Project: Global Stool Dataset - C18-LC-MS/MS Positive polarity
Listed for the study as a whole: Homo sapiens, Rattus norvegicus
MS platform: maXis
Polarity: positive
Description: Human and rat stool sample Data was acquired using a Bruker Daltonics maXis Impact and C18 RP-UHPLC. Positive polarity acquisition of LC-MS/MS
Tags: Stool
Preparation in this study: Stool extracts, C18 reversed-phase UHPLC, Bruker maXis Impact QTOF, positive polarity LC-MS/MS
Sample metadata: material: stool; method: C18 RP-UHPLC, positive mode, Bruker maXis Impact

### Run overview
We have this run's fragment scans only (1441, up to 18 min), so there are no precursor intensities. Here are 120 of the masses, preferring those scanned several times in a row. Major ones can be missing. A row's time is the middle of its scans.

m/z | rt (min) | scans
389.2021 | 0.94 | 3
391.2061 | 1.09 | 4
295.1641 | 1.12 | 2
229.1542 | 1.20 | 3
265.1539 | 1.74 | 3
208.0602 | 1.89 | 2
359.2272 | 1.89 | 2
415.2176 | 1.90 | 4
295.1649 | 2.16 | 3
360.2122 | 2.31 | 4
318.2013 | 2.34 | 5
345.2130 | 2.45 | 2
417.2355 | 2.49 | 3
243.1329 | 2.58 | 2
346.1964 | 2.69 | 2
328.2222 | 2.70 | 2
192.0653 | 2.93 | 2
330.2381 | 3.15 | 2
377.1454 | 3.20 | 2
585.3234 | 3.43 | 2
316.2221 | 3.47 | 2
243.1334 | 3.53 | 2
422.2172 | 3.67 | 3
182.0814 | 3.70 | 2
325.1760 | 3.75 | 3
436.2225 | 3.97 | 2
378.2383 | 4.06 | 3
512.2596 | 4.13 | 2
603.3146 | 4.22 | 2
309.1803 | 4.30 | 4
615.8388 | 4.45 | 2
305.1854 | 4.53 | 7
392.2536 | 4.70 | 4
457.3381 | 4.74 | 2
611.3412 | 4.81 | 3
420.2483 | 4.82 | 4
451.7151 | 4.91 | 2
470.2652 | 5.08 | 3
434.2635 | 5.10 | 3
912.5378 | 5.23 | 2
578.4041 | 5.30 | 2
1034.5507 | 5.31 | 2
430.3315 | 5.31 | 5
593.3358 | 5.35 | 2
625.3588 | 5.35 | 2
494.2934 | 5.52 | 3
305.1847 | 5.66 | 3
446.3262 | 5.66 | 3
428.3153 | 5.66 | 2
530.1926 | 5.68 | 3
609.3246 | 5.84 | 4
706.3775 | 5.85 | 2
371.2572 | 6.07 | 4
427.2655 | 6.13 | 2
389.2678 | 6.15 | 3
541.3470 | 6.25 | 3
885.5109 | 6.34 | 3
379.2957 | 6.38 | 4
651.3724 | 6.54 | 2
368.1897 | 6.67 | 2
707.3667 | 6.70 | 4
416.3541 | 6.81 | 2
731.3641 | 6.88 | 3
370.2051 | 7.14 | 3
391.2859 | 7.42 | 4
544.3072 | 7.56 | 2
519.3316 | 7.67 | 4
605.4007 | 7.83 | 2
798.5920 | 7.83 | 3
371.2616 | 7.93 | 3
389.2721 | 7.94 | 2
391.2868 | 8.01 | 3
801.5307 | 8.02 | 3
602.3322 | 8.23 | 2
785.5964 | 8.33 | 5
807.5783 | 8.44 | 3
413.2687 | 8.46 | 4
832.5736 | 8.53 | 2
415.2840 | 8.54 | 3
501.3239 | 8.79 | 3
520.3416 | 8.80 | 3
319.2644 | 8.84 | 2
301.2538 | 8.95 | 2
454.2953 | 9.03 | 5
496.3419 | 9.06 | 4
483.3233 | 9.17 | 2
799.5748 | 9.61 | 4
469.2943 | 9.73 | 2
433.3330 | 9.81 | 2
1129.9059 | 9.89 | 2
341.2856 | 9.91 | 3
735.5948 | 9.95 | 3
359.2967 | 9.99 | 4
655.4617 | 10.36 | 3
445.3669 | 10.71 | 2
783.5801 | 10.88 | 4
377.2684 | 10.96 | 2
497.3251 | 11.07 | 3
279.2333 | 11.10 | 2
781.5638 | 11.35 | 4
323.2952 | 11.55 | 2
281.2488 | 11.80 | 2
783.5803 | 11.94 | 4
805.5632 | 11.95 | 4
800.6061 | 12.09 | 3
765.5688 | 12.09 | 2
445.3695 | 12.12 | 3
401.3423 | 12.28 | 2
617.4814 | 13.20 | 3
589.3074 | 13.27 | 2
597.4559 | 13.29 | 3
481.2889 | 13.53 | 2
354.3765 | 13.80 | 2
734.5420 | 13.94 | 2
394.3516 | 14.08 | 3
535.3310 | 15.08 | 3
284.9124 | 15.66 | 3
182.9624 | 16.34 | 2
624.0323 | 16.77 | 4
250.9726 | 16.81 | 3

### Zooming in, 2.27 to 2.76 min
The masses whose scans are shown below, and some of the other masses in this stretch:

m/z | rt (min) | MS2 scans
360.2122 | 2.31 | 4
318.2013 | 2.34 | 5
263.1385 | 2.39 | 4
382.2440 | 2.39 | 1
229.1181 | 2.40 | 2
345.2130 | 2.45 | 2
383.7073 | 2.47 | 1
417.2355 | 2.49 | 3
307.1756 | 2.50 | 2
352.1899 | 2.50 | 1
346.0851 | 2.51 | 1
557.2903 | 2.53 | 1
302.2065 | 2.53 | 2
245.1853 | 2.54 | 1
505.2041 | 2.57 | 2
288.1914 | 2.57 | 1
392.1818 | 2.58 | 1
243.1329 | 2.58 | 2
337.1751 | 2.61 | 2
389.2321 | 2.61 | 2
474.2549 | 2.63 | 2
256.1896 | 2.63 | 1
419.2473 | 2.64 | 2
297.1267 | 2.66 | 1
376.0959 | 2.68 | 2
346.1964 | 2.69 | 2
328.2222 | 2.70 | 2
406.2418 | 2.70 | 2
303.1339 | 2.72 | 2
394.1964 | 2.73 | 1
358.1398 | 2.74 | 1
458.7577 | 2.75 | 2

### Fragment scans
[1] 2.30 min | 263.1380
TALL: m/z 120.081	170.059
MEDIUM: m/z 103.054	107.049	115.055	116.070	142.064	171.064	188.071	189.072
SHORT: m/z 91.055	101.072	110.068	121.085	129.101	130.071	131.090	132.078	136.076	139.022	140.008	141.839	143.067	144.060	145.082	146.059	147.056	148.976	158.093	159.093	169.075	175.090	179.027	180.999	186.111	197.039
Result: Ion formula probably C14H19N2O3+. (p = 0.53). Likely class: Carboxylic acids and derivatives.
Peak formulas, by exact mass: 91.055: C7H7+; 101.072: C4H9N2O+; 103.054: C8H7+; 107.049: C7H7O+; 115.055: C9H7+; 116.070: C5H10NO2+; 120.081: C8H10N+; 129.101: C6H13N2O+; 136.076: C8H10NO+; 142.064: C10H8N+; 147.056: C8H7N2O+; 159.093: C10H11N2+; 169.075: C11H9N2+; 170.059: C11H8NO+; 186.111: C9H16NO3+ (C5H3N lost); 188.071: C11H10NO2+ (C3H9NO lost)

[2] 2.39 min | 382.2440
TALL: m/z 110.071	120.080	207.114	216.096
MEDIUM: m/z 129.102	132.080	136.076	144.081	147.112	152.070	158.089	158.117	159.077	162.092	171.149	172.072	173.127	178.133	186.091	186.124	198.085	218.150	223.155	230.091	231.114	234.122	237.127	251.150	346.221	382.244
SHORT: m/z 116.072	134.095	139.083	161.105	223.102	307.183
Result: Ion formula probably C18H32N5O4+. A better scan would help confirm this. (p = 0.61).
Peak formulas, by exact mass: 110.071: C5H8N3+; 116.072: C5H10NO2+; 120.080: C8H10N+; 129.102: C6H13N2O+; 132.080: C9H10N+; 134.095: C9H12N+; 136.076: C8H10NO+; 144.081: C10H10N+; 152.070: C8H10NO2+; 158.117: C8H16NO2+; 159.077: C6H11N2O3+; 162.092: C10H12NO+; 171.149: C9H19N2O+; 172.072: C6H10N3O3+; 178.133: C10H16N3+; 186.091: C12H12NO+; 186.124: C8H16N3O2+; 207.114: C11H15N2O2+; 218.150: C9H20N3O3+; 223.155: C11H19N4O+; 230.091: C7H12N5O4+; 251.150: C12H19N4O2+; 346.221: C18H28N5O2+ (2 H2O lost); 382.244: C18H32N5O4+ precursor
Structure candidates for C18H31N5O4 [M+H]+, most likely first: CC(C)CC(NC(=O)C(CC(C)C)NC(=O)C(N)Cc1cnc[nH]1)C(=O)O 0.08; CCC(C)C(NC(=O)C(NC(=O)C(N)Cc1cnc[nH]1)C(C)CC)C(=O)O 0.07; CC(C)CC(N)C(=O)NC(Cc1cnc[nH]1)C(=O)NC(CC(C)C)C(=O)O 0.06; CCC(C)C(NC(=O)C(N)Cc1cnc[nH]1)C(=O)NC(CC(C)C)C(=O)O 0.04; CCC(C)C(NC(=O)C(Cc1cnc[nH]1)NC(=O)C(N)CC(C)C)C(=O)O 0.03; not listed 0.72

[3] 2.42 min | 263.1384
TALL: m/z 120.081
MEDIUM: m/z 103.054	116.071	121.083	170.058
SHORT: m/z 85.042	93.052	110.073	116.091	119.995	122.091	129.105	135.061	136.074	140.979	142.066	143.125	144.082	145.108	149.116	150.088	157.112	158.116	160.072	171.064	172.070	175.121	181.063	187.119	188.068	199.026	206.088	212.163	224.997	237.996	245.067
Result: Likely formula C14H18N2O3 ([M+H]+, ion C14H19N2O3+). (p = 0.79).
Peak formulas, by exact mass: 85.042: C3H5N2O+; 103.054: C8H7+; 116.071: C5H10NO2+; 120.081: C8H10N+; 136.074: C8H10NO+; 142.066: C10H8N+; 144.082: C10H10N+

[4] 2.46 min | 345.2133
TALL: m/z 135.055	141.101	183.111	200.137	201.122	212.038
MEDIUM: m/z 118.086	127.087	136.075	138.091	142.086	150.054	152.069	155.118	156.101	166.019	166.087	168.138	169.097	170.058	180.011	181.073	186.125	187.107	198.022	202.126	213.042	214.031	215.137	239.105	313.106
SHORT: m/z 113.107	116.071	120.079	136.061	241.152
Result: Likely formula C15H28N4O5 ([M+H]+, ion C15H29N4O5+). A better scan would help confirm this. (p = 0.93).
Peak formulas, by exact mass: 113.107: C6H13N2+; 116.071: C5H10NO2+; 118.086: C5H12NO2+; 120.079: C8H10N+; 127.087: C6H11N2O+; 135.055: C7H7N2O+; 136.075: C8H10NO+; 138.091: C8H12NO+; 141.101: C7H13N2O+; 142.086: C7H12NO2+; 150.054: C8H8NO2+; 155.118: C8H15N2O+; 166.087: C9H12NO2+; 168.138: C10H18NO+; 169.097: C8H13N2O2+; 181.073: C7H9N4O2+; 183.111: C4H15N4O4+; 186.125: C8H16N3O2+; 187.107: C8H15N2O3+; 201.122: C9H17N2O3+; 241.152: C7H21N4O5+
Structure candidates for C15H28N4O5 [M+H]+, most likely first: Asn-Val-Leu, CC(C)CC(NC(=O)C(NC(=O)C(N)CC(N)=O)C(C)C)C(=O)O 0.17; Asn-Val-Ile, CCC(C)C(NC(=O)C(NC(=O)C(N)CC(N)=O)C(C)C)C(=O)O 0.05; not listed 0.78

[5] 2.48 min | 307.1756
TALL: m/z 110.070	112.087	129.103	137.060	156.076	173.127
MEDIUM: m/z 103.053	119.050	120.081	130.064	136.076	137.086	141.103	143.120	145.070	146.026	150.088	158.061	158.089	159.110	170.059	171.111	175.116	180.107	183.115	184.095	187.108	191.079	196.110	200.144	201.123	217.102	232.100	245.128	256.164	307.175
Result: Unassigned.

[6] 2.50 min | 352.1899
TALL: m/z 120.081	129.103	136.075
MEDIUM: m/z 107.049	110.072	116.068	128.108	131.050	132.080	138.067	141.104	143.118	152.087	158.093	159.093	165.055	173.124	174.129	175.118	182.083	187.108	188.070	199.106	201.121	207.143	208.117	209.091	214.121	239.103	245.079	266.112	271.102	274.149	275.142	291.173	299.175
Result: Ion formula probably C17H26N3O5+. This spectrum alone may not be enough to confirm it. (p = 0.54).
Peak formulas, by exact mass: 107.049: C7H7O+; 110.072: C5H8N3+; 120.081: C8H10N+; 128.108: C7H14NO+; 129.103: C6H13N2O+; 131.050: C9H7O+; 132.080: C9H10N+; 136.075: C8H10NO+; 138.067: C6H8N3O+; 141.104: C7H13N2O+; 143.118: C7H15N2O+; 158.093: C6H12N3O2+; 159.093: C10H11N2+; 165.055: C9H9O3+; 174.129: C12H16N+; 182.083: C9H12NO3+; 187.108: C8H15N2O3+; 188.070: C11H10NO2+; 199.106: C9H15N2O3+; 208.117: C8H18NO5+; 209.091: C10H13N2O3+; 239.103: C11H15N2O4+; 245.079: C14H13O4+; 266.112: C12H16N3O4+ (C5H10O lost); 275.142: C15H19N2O3+ (C2H7NO2 lost); 291.173: C16H23N2O3+ (CH3NO2 lost)

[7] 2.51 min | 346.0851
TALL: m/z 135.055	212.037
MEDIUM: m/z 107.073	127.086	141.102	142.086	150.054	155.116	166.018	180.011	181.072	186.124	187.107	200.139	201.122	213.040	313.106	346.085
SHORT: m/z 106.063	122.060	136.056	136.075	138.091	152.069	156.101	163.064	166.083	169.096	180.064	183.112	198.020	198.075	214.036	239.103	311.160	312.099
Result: Likely formula C16H15N3O4S ([M+H]+, ion C16H16N3O4S+). (p = 0.91). Likely class: Benzimidazoles.
Peak formulas, by exact mass: 122.060: C7H8NO+; 127.086: C6H11N2O+; 135.055: C7H7N2O+; 136.075: C8H10NO+; 138.091: C8H12NO+; 150.054: C8H8NO2+; 152.069: C8H10NO2+; 166.018: C4H8NO4S+; 180.011: C8H6NO2S+; 180.064: C9H10NO3+; 198.075: C9H12NO4+; 312.099: C16H14N3O4+ (H2S lost); 346.085: C16H16N3O4S+ precursor
Structure candidates for C16H15N3O4S [M+H]+, most likely first: COc1c(C(=O)O)cnc(CSc2nc3ccc(O)cc3[nH]2)c1C (in silico) 0.19; not listed 0.81

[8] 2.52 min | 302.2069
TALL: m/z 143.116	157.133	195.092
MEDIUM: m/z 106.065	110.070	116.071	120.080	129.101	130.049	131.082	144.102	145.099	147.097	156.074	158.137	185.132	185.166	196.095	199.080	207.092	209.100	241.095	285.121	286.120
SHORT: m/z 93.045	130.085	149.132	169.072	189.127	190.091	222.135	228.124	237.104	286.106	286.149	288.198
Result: Ion formula probably C14H28N3O4+. A better scan would help confirm this. Some main peaks are unassigned, so the spectrum may be mixed.

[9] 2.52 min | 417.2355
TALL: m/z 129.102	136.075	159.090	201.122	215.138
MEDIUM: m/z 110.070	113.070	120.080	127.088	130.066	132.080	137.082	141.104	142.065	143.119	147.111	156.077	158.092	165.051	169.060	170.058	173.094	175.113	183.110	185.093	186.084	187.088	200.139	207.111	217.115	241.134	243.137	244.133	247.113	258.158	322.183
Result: Low-mass fragments fit 141.104 C7H13N2O+.

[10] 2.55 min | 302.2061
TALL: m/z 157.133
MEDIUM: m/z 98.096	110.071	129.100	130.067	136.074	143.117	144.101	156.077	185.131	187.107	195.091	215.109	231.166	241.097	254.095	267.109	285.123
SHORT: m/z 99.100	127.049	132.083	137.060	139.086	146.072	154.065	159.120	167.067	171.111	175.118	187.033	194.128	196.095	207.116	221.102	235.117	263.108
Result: Ion formula probably C14H28N3O4+. A better scan would help confirm this. (p = 0.83).
Peak formulas, by exact mass: 98.096: C6H12N+; 110.071: C5H8N3+; 127.049: C5H7N2O2+; 130.067: C9H8N+; 132.083: C9H10N+; 137.060: C8H9O2+; 139.086: C7H11N2O+; 143.117: C7H15N2O+; 144.101: C7H14NO2+; 146.072: C8H8N3+; 154.065: C11H8N+; 156.077: C6H10N3O2+; 157.133: C8H17N2O+; 187.107: C8H15N2O3+
Structure candidates for C14H27N3O4 [M+H]+, most likely first: Val-Ala-Ile, CCC(C)C(NC(=O)C(C)NC(=O)C(N)C(C)C)C(=O)O 0.14; Gly-Ile-Ile, CCC(C)C(NC(=O)C(NC(=O)CN)C(C)CC)C(=O)O 0.07; Gly-Leu-Ile, CCC(C)C(NC(=O)C(CC(C)C)NC(=O)CN)C(=O)O 0.06; Gly-Ile-Leu, CCC(C)C(NC(=O)CN)C(=O)NC(CC(C)C)C(=O)O 0.05; Ala-Val-Leu, CC(C)CC(NC(=O)C(NC(=O)C(C)N)C(C)C)C(=O)O 0.03; not listed 0.65

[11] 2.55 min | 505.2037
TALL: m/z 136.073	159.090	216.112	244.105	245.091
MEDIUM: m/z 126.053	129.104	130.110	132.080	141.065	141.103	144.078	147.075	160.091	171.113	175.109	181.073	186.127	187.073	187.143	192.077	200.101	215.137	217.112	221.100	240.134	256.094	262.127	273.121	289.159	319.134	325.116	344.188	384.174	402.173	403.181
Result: Low-mass fragments fit 147.075 C5H11N2O3+. Ranked ion formulas (unconfirmed): C21H33N2O12+, score 0.14.

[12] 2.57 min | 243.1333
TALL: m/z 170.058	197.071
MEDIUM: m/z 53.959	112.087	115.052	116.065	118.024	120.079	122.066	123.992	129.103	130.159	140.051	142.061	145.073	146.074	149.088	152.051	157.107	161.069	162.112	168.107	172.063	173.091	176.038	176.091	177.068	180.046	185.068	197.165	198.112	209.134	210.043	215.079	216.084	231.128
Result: Losses from the precursor: CH3NO to 198.112.

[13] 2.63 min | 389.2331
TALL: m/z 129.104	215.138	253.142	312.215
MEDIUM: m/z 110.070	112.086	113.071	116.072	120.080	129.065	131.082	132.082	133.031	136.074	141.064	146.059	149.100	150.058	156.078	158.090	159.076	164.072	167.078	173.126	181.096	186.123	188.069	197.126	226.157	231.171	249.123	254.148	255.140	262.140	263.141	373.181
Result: Low-mass fragments fit 132.082 C9H10N+, 116.072 C5H10NO2+.

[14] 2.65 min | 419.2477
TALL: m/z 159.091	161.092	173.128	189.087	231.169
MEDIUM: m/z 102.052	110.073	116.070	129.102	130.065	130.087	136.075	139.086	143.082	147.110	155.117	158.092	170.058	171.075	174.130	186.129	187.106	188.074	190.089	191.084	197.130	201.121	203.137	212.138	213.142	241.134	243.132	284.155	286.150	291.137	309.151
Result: Likely formula C18H34N4O7 ([M+H]+, ion C18H35N4O7+). A better scan would help confirm this. (p = 0.76).
Peak formulas, by exact mass: 110.073: C5H8N3+; 116.070: C5H10NO2+; 129.102: C6H13N2O+; 130.065: C9H8N+; 130.087: C6H12NO2+; 139.086: C7H11N2O+; 143.082: C6H11N2O2+; 155.117: C8H15N2O+; 158.092: C6H12N3O2+; 159.091: C10H11N2+; 161.092: C6H13N2O3+; 171.075: C7H11N2O3+; 173.128: C8H17N2O2+; 186.129: C13H16N+; 187.106: C8H15N2O3+; 189.087: C7H13N2O4+; 197.130: C10H17N2O2+; 203.137: C9H19N2O3+; 212.138: C10H18N3O2+; 231.169: C11H23N2O3+; 241.134: C15H17N2O+; 291.137: C15H19N2O4+
Structure candidates for C18H34N4O7 [M+H]+, most likely first: CC(C)CC(NC(=O)C(NC(=O)C(NC(=O)C(N)CO)C(C)O)C(C)C)C(=O)O 0.16; CCC(C)C(NC(=O)C(NC(=O)C(NC(=O)C(N)CO)C(C)O)C(C)C)C(=O)O (in silico) 0.03; not listed 0.81

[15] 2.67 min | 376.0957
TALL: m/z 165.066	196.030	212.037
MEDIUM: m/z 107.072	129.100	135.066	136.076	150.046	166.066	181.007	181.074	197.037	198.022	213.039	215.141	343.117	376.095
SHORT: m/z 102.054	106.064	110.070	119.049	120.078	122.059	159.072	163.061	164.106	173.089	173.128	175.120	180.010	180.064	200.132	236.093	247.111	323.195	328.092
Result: Likely formula C17H17N3O5S ([M+H]+, ion C17H18N3O5S+). (p = 0.90).
Peak formulas, by exact mass: 102.054: C4H8NO2+; 106.064: C7H8N+; 107.072: C4H11O3+; 110.070: C5H8N3+; 119.049: C8H7O+; 122.059: C7H8NO+; 135.066: C5H11O4+; 136.076: C8H10NO+; 163.061: C6H11O5+; 164.106: C10H14NO+; 165.066: C8H9N2O2+; 180.064: C4H10N3O5+; 181.007: C7H5N2O2S+; 198.022: C8H8NO3S+; 236.093: C12H14NO4+; 328.092: C16H14N3O5+ (CH4S lost); 376.095: C17H18N3O5S+ precursor

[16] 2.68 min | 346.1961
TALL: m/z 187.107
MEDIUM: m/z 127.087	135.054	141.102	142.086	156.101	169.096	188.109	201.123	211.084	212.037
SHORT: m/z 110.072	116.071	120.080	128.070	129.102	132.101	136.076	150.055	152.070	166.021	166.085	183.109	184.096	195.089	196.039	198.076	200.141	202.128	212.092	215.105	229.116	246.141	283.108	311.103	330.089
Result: Likely formula C15H27N3O6 ([M+H]+, ion C15H28N3O6+). (p = 0.95).
Peak formulas, by exact mass: 110.072: C5H8N3+; 116.071: C5H10NO2+; 120.080: C8H10N+; 127.087: C6H11N2O+; 128.070: C6H10NO2+; 129.102: C6H13N2O+; 132.101: C6H14NO2+; 135.054: C7H7N2O+; 136.076: C8H10NO+; 141.102: C7H13N2O+; 142.086: C7H12NO2+; 150.055: C8H8NO2+; 152.070: C8H10NO2+; 156.101: C8H14NO2+; 166.085: C9H12NO2+; 169.096: C8H13N2O2+; 184.096: C9H14NO3+; 187.107: C8H15N2O3+; 198.076: C9H12NO4+; 200.141: C9H18N3O2+; 201.123: C9H17N2O3+; 212.092: C10H14NO4+; 229.116: C10H17N2O4+

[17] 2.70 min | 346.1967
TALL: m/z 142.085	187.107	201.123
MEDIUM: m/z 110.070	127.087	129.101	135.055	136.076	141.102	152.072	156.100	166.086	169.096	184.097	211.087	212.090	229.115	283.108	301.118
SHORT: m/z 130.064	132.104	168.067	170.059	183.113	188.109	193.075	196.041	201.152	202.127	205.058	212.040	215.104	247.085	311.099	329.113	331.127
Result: Ion formula probably C15H28N3O6+. A better scan would help confirm this. (p = 0.73).
Peak formulas, by exact mass: 110.070: C5H8N3+; 127.087: C6H11N2O+; 130.064: C9H8N+; 132.104: C6H14NO2+; 135.055: C7H7N2O+; 136.076: C8H10NO+; 141.102: C7H13N2O+; 142.085: C7H12NO2+; 152.072: C8H10NO2+; 166.086: C9H12NO2+; 168.067: C8H10NO3+; 169.096: C8H13N2O2+; 170.059: C11H8NO+; 183.113: C9H15N2O2+; 184.097: C9H14NO3+; 187.107: C8H15N2O3+; 201.123: C9H17N2O3+; 215.104: C9H15N2O4+
Structure candidates for C15H27N3O6 [M+H]+, most likely first: Val-Asp-Ile, CCC(C)C(NC(=O)C(CC(=O)O)NC(=O)C(N)C(C)C)C(=O)O 0.10; Asp-Val-Leu, CC(C)CC(NC(=O)C(NC(=O)C(N)CC(=O)O)C(C)C)C(=O)O 0.04; Leu-Asp-Val, CC(C)CC(N)C(=O)NC(CC(=O)O)C(=O)NC(C(=O)O)C(C)C 0.03; not listed 0.83

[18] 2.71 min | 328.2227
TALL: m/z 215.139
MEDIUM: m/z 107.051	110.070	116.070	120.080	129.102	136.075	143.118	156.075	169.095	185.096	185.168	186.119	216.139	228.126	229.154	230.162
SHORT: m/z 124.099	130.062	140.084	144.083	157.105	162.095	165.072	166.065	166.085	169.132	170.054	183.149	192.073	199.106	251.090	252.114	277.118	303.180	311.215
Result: Ion formula probably C16H30N3O4+. A better scan would help confirm this. (p = 0.65).
Peak formulas, by exact mass: 107.051: C7H7O+; 110.070: C5H8N3+; 116.070: C5H10NO2+; 120.080: C8H10N+; 129.102: C6H13N2O+; 130.062: C4H8N3O2+; 136.075: C8H10NO+; 143.118: C7H15N2O+; 144.083: C10H10N+; 165.072: C13H9+; 166.065: C12H8N+; 166.085: C9H12NO2+; 169.132: C9H17N2O+; 170.054: C6H8N3O3+; 183.149: C10H19N2O+; 185.096: C13H13O+; 199.106: C9H15N2O3+; 215.139: C10H19N2O3+; 229.154: C11H21N2O3+ (C5H9NO lost)

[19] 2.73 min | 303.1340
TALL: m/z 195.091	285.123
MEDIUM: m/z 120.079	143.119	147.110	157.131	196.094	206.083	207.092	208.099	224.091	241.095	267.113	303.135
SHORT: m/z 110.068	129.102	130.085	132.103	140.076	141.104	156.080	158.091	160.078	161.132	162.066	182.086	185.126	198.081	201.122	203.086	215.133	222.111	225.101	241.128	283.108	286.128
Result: Tentatively Aspergillspin B, OCC(O)C(O)CC(O)c1nccc2c1[nH]c1ccccc12 (C16H18N2O4, [M+H]+). (p = 0.57). Likely class: Harmala alkaloids. A better scan would help confirm this.
Peak formulas, by exact mass: 120.079: C8H10N+; 129.102: C6H13N2O+; 130.085: C6H12NO2+; 132.103: C6H14NO2+; 141.104: C7H13N2O+; 156.080: C11H10N+; 161.132: C12H17+; 195.091: C13H11N2+; 206.083: C11H12NO3+ (C5H7NO lost); 207.092: C14H11N2+; 222.111: C12H16NO3+ (C4H3NO lost); 224.091: C11H14NO4+ (C5H5N lost); 225.101: C14H13N2O+ (C2H6O3 lost); 241.095: C14H13N2O2+ (C2H6O2 lost); 267.113: C16H15N2O2+ (2 H2O lost); 285.123: C16H17N2O3+ (H2O lost); 303.135: C16H19N2O4+ precursor
Structure candidates for C16H18N2O4 [M+H]+, most likely first: Aspergillspin B, OCC(O)C(O)CC(O)c1nccc2c1[nH]c1ccccc12 0.57; not listed 0.43

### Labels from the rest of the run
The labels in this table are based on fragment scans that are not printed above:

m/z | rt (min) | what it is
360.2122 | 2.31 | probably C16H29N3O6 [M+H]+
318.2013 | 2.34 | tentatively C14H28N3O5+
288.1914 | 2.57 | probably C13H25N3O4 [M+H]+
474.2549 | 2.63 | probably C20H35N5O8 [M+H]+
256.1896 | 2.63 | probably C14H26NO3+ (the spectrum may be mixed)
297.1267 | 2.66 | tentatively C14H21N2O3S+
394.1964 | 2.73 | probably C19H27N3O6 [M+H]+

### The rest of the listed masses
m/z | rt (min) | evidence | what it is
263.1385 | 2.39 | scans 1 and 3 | probably C14H18N2O3 [M+H]+
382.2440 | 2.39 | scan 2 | tentatively C18H32N5O4+
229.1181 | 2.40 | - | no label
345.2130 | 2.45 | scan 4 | probably C15H28N4O5 [M+H]+
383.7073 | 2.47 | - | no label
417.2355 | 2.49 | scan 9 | no label
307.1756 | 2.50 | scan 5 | no label
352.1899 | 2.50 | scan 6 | tentatively C17H26N3O5+
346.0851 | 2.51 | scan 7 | probably C16H15N3O4S [M+H]+
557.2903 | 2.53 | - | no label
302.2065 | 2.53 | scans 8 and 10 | tentatively C14H28N3O4+ (the spectrum may be mixed)
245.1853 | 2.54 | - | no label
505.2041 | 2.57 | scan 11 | no label
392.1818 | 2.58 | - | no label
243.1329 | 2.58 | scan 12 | no label
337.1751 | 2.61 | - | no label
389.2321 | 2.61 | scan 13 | no label
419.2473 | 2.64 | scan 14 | probably C18H34N4O7 [M+H]+
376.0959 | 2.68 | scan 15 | probably C17H17N3O5S [M+H]+
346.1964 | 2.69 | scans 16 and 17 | probably C15H27N3O6 [M+H]+
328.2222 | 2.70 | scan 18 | tentatively C16H30N3O4+
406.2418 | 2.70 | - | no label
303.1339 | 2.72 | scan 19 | tentatively Aspergillspin B, C16H18N2O4 [M+H]+
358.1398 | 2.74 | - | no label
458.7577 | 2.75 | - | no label